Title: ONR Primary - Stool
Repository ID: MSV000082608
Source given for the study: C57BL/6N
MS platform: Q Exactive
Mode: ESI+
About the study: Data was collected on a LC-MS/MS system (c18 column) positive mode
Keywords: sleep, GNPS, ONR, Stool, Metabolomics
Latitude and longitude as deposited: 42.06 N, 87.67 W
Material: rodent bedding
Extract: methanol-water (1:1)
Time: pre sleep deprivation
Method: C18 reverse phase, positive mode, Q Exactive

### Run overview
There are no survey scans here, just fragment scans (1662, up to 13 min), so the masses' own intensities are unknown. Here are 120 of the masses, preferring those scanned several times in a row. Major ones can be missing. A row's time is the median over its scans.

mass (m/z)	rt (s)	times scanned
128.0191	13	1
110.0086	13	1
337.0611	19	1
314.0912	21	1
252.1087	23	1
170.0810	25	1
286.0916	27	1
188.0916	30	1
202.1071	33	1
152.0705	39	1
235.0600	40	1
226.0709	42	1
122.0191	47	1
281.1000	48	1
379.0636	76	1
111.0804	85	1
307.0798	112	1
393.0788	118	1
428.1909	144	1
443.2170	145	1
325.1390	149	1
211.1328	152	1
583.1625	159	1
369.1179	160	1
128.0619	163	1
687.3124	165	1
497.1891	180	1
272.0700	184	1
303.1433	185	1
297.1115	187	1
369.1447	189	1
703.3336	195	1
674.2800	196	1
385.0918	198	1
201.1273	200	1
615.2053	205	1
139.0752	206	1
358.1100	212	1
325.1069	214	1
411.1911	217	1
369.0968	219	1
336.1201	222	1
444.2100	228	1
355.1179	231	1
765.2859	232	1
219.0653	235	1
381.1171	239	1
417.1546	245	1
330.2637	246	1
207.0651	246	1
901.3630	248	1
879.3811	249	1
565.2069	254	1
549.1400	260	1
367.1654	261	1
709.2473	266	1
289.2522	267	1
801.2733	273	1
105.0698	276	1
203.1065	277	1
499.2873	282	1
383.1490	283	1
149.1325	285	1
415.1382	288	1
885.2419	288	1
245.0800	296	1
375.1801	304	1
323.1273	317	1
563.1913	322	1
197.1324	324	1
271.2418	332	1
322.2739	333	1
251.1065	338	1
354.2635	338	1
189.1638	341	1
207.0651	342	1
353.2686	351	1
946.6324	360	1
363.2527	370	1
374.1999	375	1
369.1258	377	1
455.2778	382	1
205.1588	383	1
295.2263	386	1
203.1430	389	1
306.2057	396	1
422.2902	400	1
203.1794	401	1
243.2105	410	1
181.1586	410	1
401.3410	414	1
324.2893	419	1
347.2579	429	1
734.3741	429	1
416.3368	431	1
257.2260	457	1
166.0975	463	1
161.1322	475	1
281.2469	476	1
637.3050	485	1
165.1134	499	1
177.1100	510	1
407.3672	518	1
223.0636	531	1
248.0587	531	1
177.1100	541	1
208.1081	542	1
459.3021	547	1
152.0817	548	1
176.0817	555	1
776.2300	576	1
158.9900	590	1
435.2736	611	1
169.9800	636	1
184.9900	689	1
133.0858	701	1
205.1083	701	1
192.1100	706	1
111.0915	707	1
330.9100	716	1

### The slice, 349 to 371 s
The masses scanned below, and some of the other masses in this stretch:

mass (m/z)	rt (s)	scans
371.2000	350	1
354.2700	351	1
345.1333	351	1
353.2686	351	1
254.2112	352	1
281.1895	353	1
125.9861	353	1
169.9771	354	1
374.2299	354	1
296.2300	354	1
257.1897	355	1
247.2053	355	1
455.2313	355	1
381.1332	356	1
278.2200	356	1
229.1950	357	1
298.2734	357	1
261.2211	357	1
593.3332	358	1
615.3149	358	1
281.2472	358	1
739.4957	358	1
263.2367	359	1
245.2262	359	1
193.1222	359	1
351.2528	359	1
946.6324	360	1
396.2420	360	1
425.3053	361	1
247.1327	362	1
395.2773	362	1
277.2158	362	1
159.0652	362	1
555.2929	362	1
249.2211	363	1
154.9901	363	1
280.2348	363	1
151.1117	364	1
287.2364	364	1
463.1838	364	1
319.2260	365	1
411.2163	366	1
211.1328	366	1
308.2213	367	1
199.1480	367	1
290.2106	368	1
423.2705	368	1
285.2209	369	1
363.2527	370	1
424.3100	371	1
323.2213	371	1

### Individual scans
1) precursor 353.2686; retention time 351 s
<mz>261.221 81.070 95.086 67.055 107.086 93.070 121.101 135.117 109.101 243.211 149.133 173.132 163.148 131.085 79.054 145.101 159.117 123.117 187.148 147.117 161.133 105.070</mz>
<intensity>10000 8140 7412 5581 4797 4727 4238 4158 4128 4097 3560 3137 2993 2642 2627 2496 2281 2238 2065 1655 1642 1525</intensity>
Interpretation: Lipid MG 18:3 (C21H36O4, [M+H]+); chains and positions are not fixed. Estimated probability 0.93.
Annotated peaks: 67.055: C5H7+ | 79.054: C6H7+ | 81.070: C6H9+ | 93.070: C7H9+ | 95.086: C7H11+ | 105.070: C8H9+ | 107.086: C8H11+ | 109.101: C8H13+ | 121.101: C9H13+ | 123.117: C9H15+ | 131.085: C10H11+ | 135.117: C10H15+ | 145.101: C11H13+ | 147.117: C11H15+ | 149.133: C11H17+ | 159.117: C12H15+ | 161.133: C12H17+ | 163.148: C12H19+ | 173.132: C13H17+ | 187.148: C14H19+ | 243.211: C18H27+ | 261.221: C18H29O+

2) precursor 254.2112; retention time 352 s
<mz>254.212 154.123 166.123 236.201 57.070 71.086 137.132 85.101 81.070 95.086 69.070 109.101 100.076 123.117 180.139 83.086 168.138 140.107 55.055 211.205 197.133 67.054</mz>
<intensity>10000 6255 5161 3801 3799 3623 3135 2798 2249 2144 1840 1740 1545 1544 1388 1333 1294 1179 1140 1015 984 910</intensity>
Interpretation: The ion is C15H28NO2+. Estimated probability 0.99.
Annotated peaks: 55.055: C4H7+ | 57.070: C4H9+ | 67.054: C5H7+ | 69.070: C5H9+ | 71.086: C5H11+ | 81.070: C6H9+ | 83.086: C6H11+ | 85.101: C6H13+ | 95.086: C7H11+ | 100.076: C5H10NO+ | 109.101: C8H13+ | 123.117: C9H15+ | 137.132: C10H17+ | 140.107: C8H14NO+ | 154.123: C9H16NO+ | 166.123: C10H16NO+ | 168.138: C10H18NO+ | 180.139: C11H18NO+ | 211.205: C14H27O+ | 236.201: C15H26NO+ | 254.212: precursor

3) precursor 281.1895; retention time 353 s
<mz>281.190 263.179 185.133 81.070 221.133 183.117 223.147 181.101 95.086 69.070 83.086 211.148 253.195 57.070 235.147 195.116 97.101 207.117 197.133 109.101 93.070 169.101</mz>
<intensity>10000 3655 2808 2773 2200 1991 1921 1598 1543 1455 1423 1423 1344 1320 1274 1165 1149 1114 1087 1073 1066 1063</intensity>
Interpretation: The ion is C20H25O+. Estimated probability 0.99.
Annotated peaks: 57.070: C4H9+ | 69.070: C5H9+ | 81.070: C6H9+ | 83.086: C6H11+ | 93.070: C7H9+ | 95.086: C7H11+ | 97.101: C7H13+ | 109.101: C8H13+ | 169.101: C13H13+ | 181.101: C14H13+ | 183.117: C14H15+ | 185.133: C14H17+ | 195.116: C15H15+ | 197.133: C15H17+ | 207.117: C16H15+ | 211.148: C16H19+ | 221.133: C17H17+ | 223.147: C17H19+ | 235.147: C18H19+ | 253.195: C19H25+ | 263.179: C20H23+ | 281.190: precursor

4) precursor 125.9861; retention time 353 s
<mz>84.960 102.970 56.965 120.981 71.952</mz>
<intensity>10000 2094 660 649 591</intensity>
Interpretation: Reads as calcium adduct ion (CaC3H4NO2+). Estimated probability 0.65.

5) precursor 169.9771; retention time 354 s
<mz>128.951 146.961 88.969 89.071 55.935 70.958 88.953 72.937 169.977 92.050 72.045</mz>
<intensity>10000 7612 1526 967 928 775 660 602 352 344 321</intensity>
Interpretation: Likely inorganic or metal-containing ion. Estimated probability 0.80.

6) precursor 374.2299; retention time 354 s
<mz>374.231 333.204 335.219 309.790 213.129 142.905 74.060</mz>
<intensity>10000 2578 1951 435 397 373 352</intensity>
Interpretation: Tentative composition C20H33NNaO4+. Estimated probability 0.78.
Annotated peaks: 74.060: C3H8NO+ | 333.204: C18H30NaO4+ | 335.219: C18H32NaO4+ | 374.231: precursor

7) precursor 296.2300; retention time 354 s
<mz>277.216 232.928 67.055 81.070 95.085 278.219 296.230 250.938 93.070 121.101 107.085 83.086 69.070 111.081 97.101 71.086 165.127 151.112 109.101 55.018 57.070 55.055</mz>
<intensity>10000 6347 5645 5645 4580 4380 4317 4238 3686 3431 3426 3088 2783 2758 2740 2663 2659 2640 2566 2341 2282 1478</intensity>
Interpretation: A weak lead: FA 18:3;O, C18H30O3, [M+H]+. The selected precursor is its M+1 isotope peak. Estimated probability 0.51.

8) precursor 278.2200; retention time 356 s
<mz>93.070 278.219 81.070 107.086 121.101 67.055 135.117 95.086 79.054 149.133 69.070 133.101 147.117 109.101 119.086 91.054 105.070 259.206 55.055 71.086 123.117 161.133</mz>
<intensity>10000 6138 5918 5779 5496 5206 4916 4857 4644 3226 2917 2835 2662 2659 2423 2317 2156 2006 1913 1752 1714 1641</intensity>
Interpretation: A weak lead: FA 18:3;O, C18H30O3, [M+H-H2O]+. The selected precursor is its M+1 isotope peak. Estimated probability 0.56.

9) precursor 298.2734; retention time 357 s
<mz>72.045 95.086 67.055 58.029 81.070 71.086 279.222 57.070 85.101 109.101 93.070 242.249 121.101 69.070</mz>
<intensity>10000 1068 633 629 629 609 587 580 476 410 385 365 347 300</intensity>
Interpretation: The ion is C18H36NO2+. Estimated probability 1.00.
Annotated peaks: 57.070: C4H9+ | 58.029: C2H4NO+ | 67.055: C5H7+ | 71.086: C5H11+ | 72.045: C3H6NO+ | 81.070: C6H9+ | 85.101: C6H13+ | 95.086: C7H11+ | 109.101: C8H13+

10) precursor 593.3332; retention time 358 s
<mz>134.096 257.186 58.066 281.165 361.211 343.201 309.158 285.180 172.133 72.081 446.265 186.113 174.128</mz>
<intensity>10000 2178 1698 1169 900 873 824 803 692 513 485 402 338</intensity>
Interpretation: Likely Acremonamide, CC(C)C1NC(=O)C(C(C)C)OC(=O)C(C)N(C)C(=O)C(Cc2ccccc2)NC(=O)C(Cc2ccccc2)N(C)C1=O or a close isomer (C33H44N4O6, [M+H]+). Estimated probability 0.75. Class: Peptidomimetics.
Annotated peaks: 58.066: C3H8N+ | 72.081: C4H10N+ | 134.096: C9H12N+ | 172.133: C9H18NO2+ | 186.113: C9H16NO3+ | 257.186: C13H25N2O3+ | 281.165: C18H21N2O+ | 285.180: C14H25N2O4+ | 343.201: C20H27N2O3+ | 361.211: C20H29N2O4+ | 446.265: C24H36N3O5+

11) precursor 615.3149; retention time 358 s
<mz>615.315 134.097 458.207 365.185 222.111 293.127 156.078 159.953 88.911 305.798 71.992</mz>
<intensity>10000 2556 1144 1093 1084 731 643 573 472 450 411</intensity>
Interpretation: Comes out with scan 10, and the two masses fit one molecule, C33H44N4O6, as [M+H]+ there and [M+Na]+ here. So this ion is probably C33H44N4NaO6+.
Candidates for C33H44N4O6 [M+Na]+, with the chance of each: Acremonamide, CC(C)C1NC(=O)C(C(C)C)OC(=O)C(C)N(C)C(=O)C(Cc2ccccc2)NC(=O)C(Cc2ccccc2)N(C)C1=O 22% | other 78%
Annotated peaks: 134.097: C9H12N+ | 156.078: C9H11NNa+ | 222.111: C10H17NNaO3+ | 293.127: C16H18N2NaO2+ | 365.185: C22H25N2O3+ | 458.207: C27H28N3O4+ | 615.315: precursor

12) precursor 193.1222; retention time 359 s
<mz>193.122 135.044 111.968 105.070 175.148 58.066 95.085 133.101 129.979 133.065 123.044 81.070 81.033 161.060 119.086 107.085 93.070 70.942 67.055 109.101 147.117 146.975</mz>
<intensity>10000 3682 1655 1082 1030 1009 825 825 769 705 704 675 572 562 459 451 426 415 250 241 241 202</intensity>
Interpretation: Likely formula C12H16O2 ([M+H]+, ion C12H17O2+). Estimated probability 0.85.
Annotated peaks: 67.055: C5H7+ | 81.033: C5H5O+ | 81.070: C6H9+ | 93.070: C7H9+ | 95.085: C7H11+ | 105.070: C8H9+ | 107.085: C8H11+ | 109.101: C8H13+ | 119.086: C9H11+ | 123.044: C7H7O2+ | 133.065: C9H9O+ | 133.101: C10H13+ | 135.044: C8H7O2+ | 147.117: C11H15+ | 193.122: precursor

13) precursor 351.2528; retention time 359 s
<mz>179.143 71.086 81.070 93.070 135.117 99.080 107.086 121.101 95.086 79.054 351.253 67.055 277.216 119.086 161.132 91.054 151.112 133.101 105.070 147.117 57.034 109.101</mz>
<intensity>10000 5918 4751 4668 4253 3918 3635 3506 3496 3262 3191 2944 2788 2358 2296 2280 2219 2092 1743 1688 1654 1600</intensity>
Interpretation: The ion is C21H35O4+. Estimated probability 1.00.
Annotated peaks: 57.034: C3H5O+ | 67.055: C5H7+ | 71.086: C5H11+ | 79.054: C6H7+ | 81.070: C6H9+ | 91.054: C7H7+ | 93.070: C7H9+ | 95.086: C7H11+ | 99.080: C6H11O+ | 105.070: C8H9+ | 107.086: C8H11+ | 109.101: C8H13+ | 119.086: C9H11+ | 121.101: C9H13+ | 133.101: C10H13+ | 135.117: C10H15+ | 147.117: C11H15+ | 151.112: C10H15O+ | 161.132: C12H17+ | 179.143: C12H19O+ | 277.216: C18H29O2+ | 351.253: precursor

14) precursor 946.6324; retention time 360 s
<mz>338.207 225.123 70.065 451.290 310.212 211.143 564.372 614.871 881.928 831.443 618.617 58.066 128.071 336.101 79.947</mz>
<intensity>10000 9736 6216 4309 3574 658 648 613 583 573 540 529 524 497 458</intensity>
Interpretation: By mass alone: 128.071 C6H10NO2+, 70.065 C4H8N+, 58.066 C3H8N+. Commonly read as 70.065 (proline immonium), though other structures fit.

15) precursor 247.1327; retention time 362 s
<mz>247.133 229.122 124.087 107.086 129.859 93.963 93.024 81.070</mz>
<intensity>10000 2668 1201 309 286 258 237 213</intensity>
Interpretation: The ion is C15H19O3+. Estimated probability 0.95.
Annotated peaks: 81.070: C6H9+ | 107.086: C8H11+ | 229.122: C15H17O2+ | 247.133: precursor

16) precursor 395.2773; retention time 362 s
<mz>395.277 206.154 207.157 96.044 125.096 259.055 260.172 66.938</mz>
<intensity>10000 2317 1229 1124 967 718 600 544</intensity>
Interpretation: By mass alone: 125.096 C8H13O+, 96.044 C5H6NO+.

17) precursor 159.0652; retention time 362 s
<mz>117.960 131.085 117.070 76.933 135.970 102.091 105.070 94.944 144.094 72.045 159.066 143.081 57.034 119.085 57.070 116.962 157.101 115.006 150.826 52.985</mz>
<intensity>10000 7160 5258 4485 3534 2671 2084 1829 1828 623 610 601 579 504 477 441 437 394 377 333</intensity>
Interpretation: Likely inorganic or metal-containing ion. A better scan would help confirm this. Estimated probability 0.78.

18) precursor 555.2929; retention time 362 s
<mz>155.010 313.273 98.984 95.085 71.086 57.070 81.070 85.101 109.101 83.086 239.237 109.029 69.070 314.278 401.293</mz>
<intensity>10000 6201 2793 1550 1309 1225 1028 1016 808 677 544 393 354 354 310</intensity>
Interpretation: Likely the lipid LPI 16:0 (C25H49O12P, [M+H-H2O]+). Estimated probability 0.83.
Annotated peaks: 57.070: C4H9+ | 71.086: C5H11+ | 81.070: C6H9+ | 83.086: C6H11+ | 85.101: C6H13+ | 95.085: C7H11+ | 98.984: H4O4P+ | 109.101: C8H13+ | 155.010: C3H8O5P+ | 239.237: C16H31O+ | 313.273: C19H37O3+

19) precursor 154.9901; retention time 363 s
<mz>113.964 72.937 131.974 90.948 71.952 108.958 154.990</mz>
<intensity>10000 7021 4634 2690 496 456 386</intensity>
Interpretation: Likely inorganic or metal-containing ion. Estimated probability 0.80.

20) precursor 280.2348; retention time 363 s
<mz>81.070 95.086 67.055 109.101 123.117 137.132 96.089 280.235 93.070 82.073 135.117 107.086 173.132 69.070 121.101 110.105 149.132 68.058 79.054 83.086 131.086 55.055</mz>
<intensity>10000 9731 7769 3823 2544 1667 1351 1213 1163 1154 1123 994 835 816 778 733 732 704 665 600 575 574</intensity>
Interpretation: The ion is C18H31O2+. Estimated probability 0.98. Class: Fatty Acyls. The selected precursor is its M+1 isotope peak.

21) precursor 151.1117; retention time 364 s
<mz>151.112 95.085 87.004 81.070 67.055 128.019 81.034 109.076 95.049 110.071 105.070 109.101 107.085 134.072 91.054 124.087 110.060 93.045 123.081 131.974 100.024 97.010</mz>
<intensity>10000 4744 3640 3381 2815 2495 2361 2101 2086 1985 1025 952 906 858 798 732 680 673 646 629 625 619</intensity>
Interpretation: The ion is C10H15O+. Estimated probability 1.00.
Annotated peaks: 67.055: C5H7+ | 81.034: C5H5O+ | 81.070: C6H9+ | 91.054: C7H7+ | 95.049: C6H7O+ | 95.085: C7H11+ | 105.070: C8H9+ | 107.085: C8H11+ | 109.101: C8H13+ | 123.081: C8H11O+ | 151.112: precursor

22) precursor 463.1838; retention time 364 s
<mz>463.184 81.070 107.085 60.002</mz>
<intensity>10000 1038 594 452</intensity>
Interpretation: [M+Na]+ of C24H28N2O6, probably Diferuloyl putrescine, COc1cc(C=CC(=O)NCCCCNC(=O)C=Cc2ccc(O)c(OC)c2)ccc1O. Estimated probability 0.85. Class: Cinnamic acids and derivatives. Another ion of the same compound would help confirm this.
Annotated peaks: 81.070: C6H9+ | 107.085: C8H11+ | 463.184: precursor

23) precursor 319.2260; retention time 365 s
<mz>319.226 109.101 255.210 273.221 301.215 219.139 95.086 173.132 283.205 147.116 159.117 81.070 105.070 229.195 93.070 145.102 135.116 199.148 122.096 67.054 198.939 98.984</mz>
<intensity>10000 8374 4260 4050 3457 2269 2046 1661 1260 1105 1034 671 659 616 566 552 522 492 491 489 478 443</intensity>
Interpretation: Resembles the [M+H-H2O]+ spectrum of 12,15-dihydroxy-7-methyl-8-oxabicyclo[11.3.0]hexadeca-2,10-dien-9-one (CC1CCCC=CC2CC(O)CC2C(O)C=CC(=O)O1, m/z 263.1642); the precursor differs by +C4H8. Ion formula C20H31O3+. Treat the relationship as a lead only.
Annotated peaks: 67.054: C5H7+ | 81.070: C6H9+ | 93.070: C7H9+ | 95.086: C7H11+ | 105.070: C8H9+ | 109.101: C8H13+ | 135.116: C10H15+ | 145.102: C11H13+ | 147.116: C11H15+ | 159.117: C12H15+ | 173.132: C13H17+ | 199.148: C15H19+ | 219.139: C14H19O2+ | 229.195: C17H25+ | 255.210: C19H27+ | 273.221: C19H29O+ | 283.205: C20H27O+ | 301.215: C20H29O2+ | 319.226: precursor

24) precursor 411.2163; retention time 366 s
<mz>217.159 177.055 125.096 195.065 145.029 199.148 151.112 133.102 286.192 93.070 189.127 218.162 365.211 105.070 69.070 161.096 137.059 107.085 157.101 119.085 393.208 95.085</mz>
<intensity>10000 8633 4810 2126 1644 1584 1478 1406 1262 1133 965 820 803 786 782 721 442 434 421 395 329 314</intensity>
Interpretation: The ion is C25H31O5+. Estimated probability 0.99.
Annotated peaks: 69.070: C5H9+ | 93.070: C7H9+ | 105.070: C8H9+ | 107.085: C8H11+ | 125.096: C8H13O+ | 133.102: C10H13+ | 137.059: C8H9O2+ | 145.029: C9H5O2+ | 151.112: C10H15O+ | 157.101: C12H13+ | 161.096: C11H13O+ | 177.055: C10H9O3+ | 189.127: C13H17O+ | 195.065: C10H11O4+ | 199.148: C15H19+ | 217.159: C15H21O+ | 286.192: C19H26O2+• | 365.211: C24H29O3+

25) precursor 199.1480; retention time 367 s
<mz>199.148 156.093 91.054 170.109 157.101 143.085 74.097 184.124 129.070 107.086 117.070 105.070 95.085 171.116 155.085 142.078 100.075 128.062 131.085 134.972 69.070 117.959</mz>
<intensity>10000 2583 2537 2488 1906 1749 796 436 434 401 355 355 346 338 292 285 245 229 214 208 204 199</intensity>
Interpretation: The ion is C15H19+. Estimated probability 0.99.
Annotated peaks: 69.070: C5H9+ | 91.054: C7H7+ | 95.085: C7H11+ | 105.070: C8H9+ | 107.086: C8H11+ | 117.070: C9H9+ | 129.070: C10H9+ | 131.085: C10H11+ | 142.078: C11H10+• | 143.085: C11H11+ | 155.085: C12H11+ | 156.093: C12H12+• | 157.101: C12H13+ | 170.109: C13H14+• | 171.116: C13H15+ | 184.124: C14H16+• | 199.148: precursor

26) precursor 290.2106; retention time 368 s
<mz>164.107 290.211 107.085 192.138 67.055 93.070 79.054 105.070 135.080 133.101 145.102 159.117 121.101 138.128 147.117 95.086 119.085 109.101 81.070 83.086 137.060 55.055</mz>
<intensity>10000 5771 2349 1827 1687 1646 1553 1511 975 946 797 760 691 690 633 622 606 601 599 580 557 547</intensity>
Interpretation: The ion is C18H28NO2+. Estimated probability 0.96.
Annotated peaks: 55.055: C4H7+ | 67.055: C5H7+ | 79.054: C6H7+ | 81.070: C6H9+ | 83.086: C6H11+ | 93.070: C7H9+ | 95.086: C7H11+ | 105.070: C8H9+ | 107.085: C8H11+ | 109.101: C8H13+ | 119.085: C9H11+ | 121.101: C9H13+ | 133.101: C10H13+ | 135.080: C9H11O+ | 137.060: C8H9O2+ | 138.128: C9H16N+ | 145.102: C11H13+ | 147.117: C11H15+ | 159.117: C12H15+ | 164.107: C10H14NO+ | 192.138: C12H18NO+ | 290.211: precursor

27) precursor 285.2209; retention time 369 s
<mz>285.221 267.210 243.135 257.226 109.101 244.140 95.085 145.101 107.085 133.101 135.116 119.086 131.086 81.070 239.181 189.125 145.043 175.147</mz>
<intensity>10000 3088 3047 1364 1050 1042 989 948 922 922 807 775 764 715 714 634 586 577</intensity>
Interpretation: The ion is C20H29O+. Estimated probability 0.99.
Annotated peaks: 81.070: C6H9+ | 95.085: C7H11+ | 107.085: C8H11+ | 109.101: C8H13+ | 119.086: C9H11+ | 131.086: C10H11+ | 133.101: C10H13+ | 135.116: C10H15+ | 145.101: C11H13+ | 257.226: C19H29+ | 267.210: C20H27+ | 285.221: precursor

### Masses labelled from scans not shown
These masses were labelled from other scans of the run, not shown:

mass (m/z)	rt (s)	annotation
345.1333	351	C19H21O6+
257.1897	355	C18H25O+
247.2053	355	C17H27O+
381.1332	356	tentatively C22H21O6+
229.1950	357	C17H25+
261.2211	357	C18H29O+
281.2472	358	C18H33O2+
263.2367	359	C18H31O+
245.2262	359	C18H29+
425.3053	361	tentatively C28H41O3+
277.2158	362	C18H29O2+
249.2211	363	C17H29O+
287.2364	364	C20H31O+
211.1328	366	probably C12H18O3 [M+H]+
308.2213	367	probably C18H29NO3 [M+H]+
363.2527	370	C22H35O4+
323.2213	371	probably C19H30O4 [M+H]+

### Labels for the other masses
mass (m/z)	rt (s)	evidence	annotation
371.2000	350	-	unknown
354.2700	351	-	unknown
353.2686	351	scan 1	MG 18:3, C21H36O4 [M+H]+
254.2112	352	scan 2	C15H28NO2+
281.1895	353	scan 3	C20H25O+
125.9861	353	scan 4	probably a calcium adduct ion
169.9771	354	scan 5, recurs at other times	probably an inorganic or metal-containing ion (perhaps background, or a peak's tail)
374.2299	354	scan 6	tentatively C20H33NNaO4+
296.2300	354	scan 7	perhaps an isotope peak of C18H31O3+
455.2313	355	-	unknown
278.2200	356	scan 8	perhaps an isotope peak of C18H29O2+
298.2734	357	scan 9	C18H36NO2+
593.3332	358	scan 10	likely Acremonamide or an isomer, C33H44N4O6 [M+H]+
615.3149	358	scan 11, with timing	probably [M+Na]+ of the molecule that gives 593.3332 (likely Acremonamide or an isomer)
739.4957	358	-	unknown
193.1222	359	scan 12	probably C12H16O2 [M+H]+
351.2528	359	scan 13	C21H35O4+
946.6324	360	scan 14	unknown
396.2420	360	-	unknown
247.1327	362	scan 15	C15H19O3+
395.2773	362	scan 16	unknown
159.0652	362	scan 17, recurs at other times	probably an inorganic or metal-containing ion (perhaps background, or a peak's tail)
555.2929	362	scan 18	likely LPI 16:0, C25H49O12P [M+H-H2O]+
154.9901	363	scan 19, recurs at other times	probably an inorganic or metal-containing ion (perhaps background, or a peak's tail)
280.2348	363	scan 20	perhaps an isotope peak of C18H31O2+
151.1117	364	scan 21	C10H15O+
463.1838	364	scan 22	likely Diferuloyl putrescine, C24H28N2O6 [M+Na]+
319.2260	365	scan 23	C20H31O3+
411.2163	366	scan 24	C25H31O5+
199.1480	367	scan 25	C15H19+
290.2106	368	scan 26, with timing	probably [M+H-H2O]+ of the molecule that gives 308.2213 (C18H29NO3)
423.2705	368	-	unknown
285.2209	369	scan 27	C20H29O+
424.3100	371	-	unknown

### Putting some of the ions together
- At 358 s, 2 masses probably come from one molecule, likely Acremonamide or an isomer (C33H44N4O6): 593.3332 [M+H]+ and 615.3149 [M+Na]+.
- At 367 s, 2 masses probably come from one molecule, C18H29NO3: 308.2213 [M+H]+ and 290.2106 [M+H-H2O]+.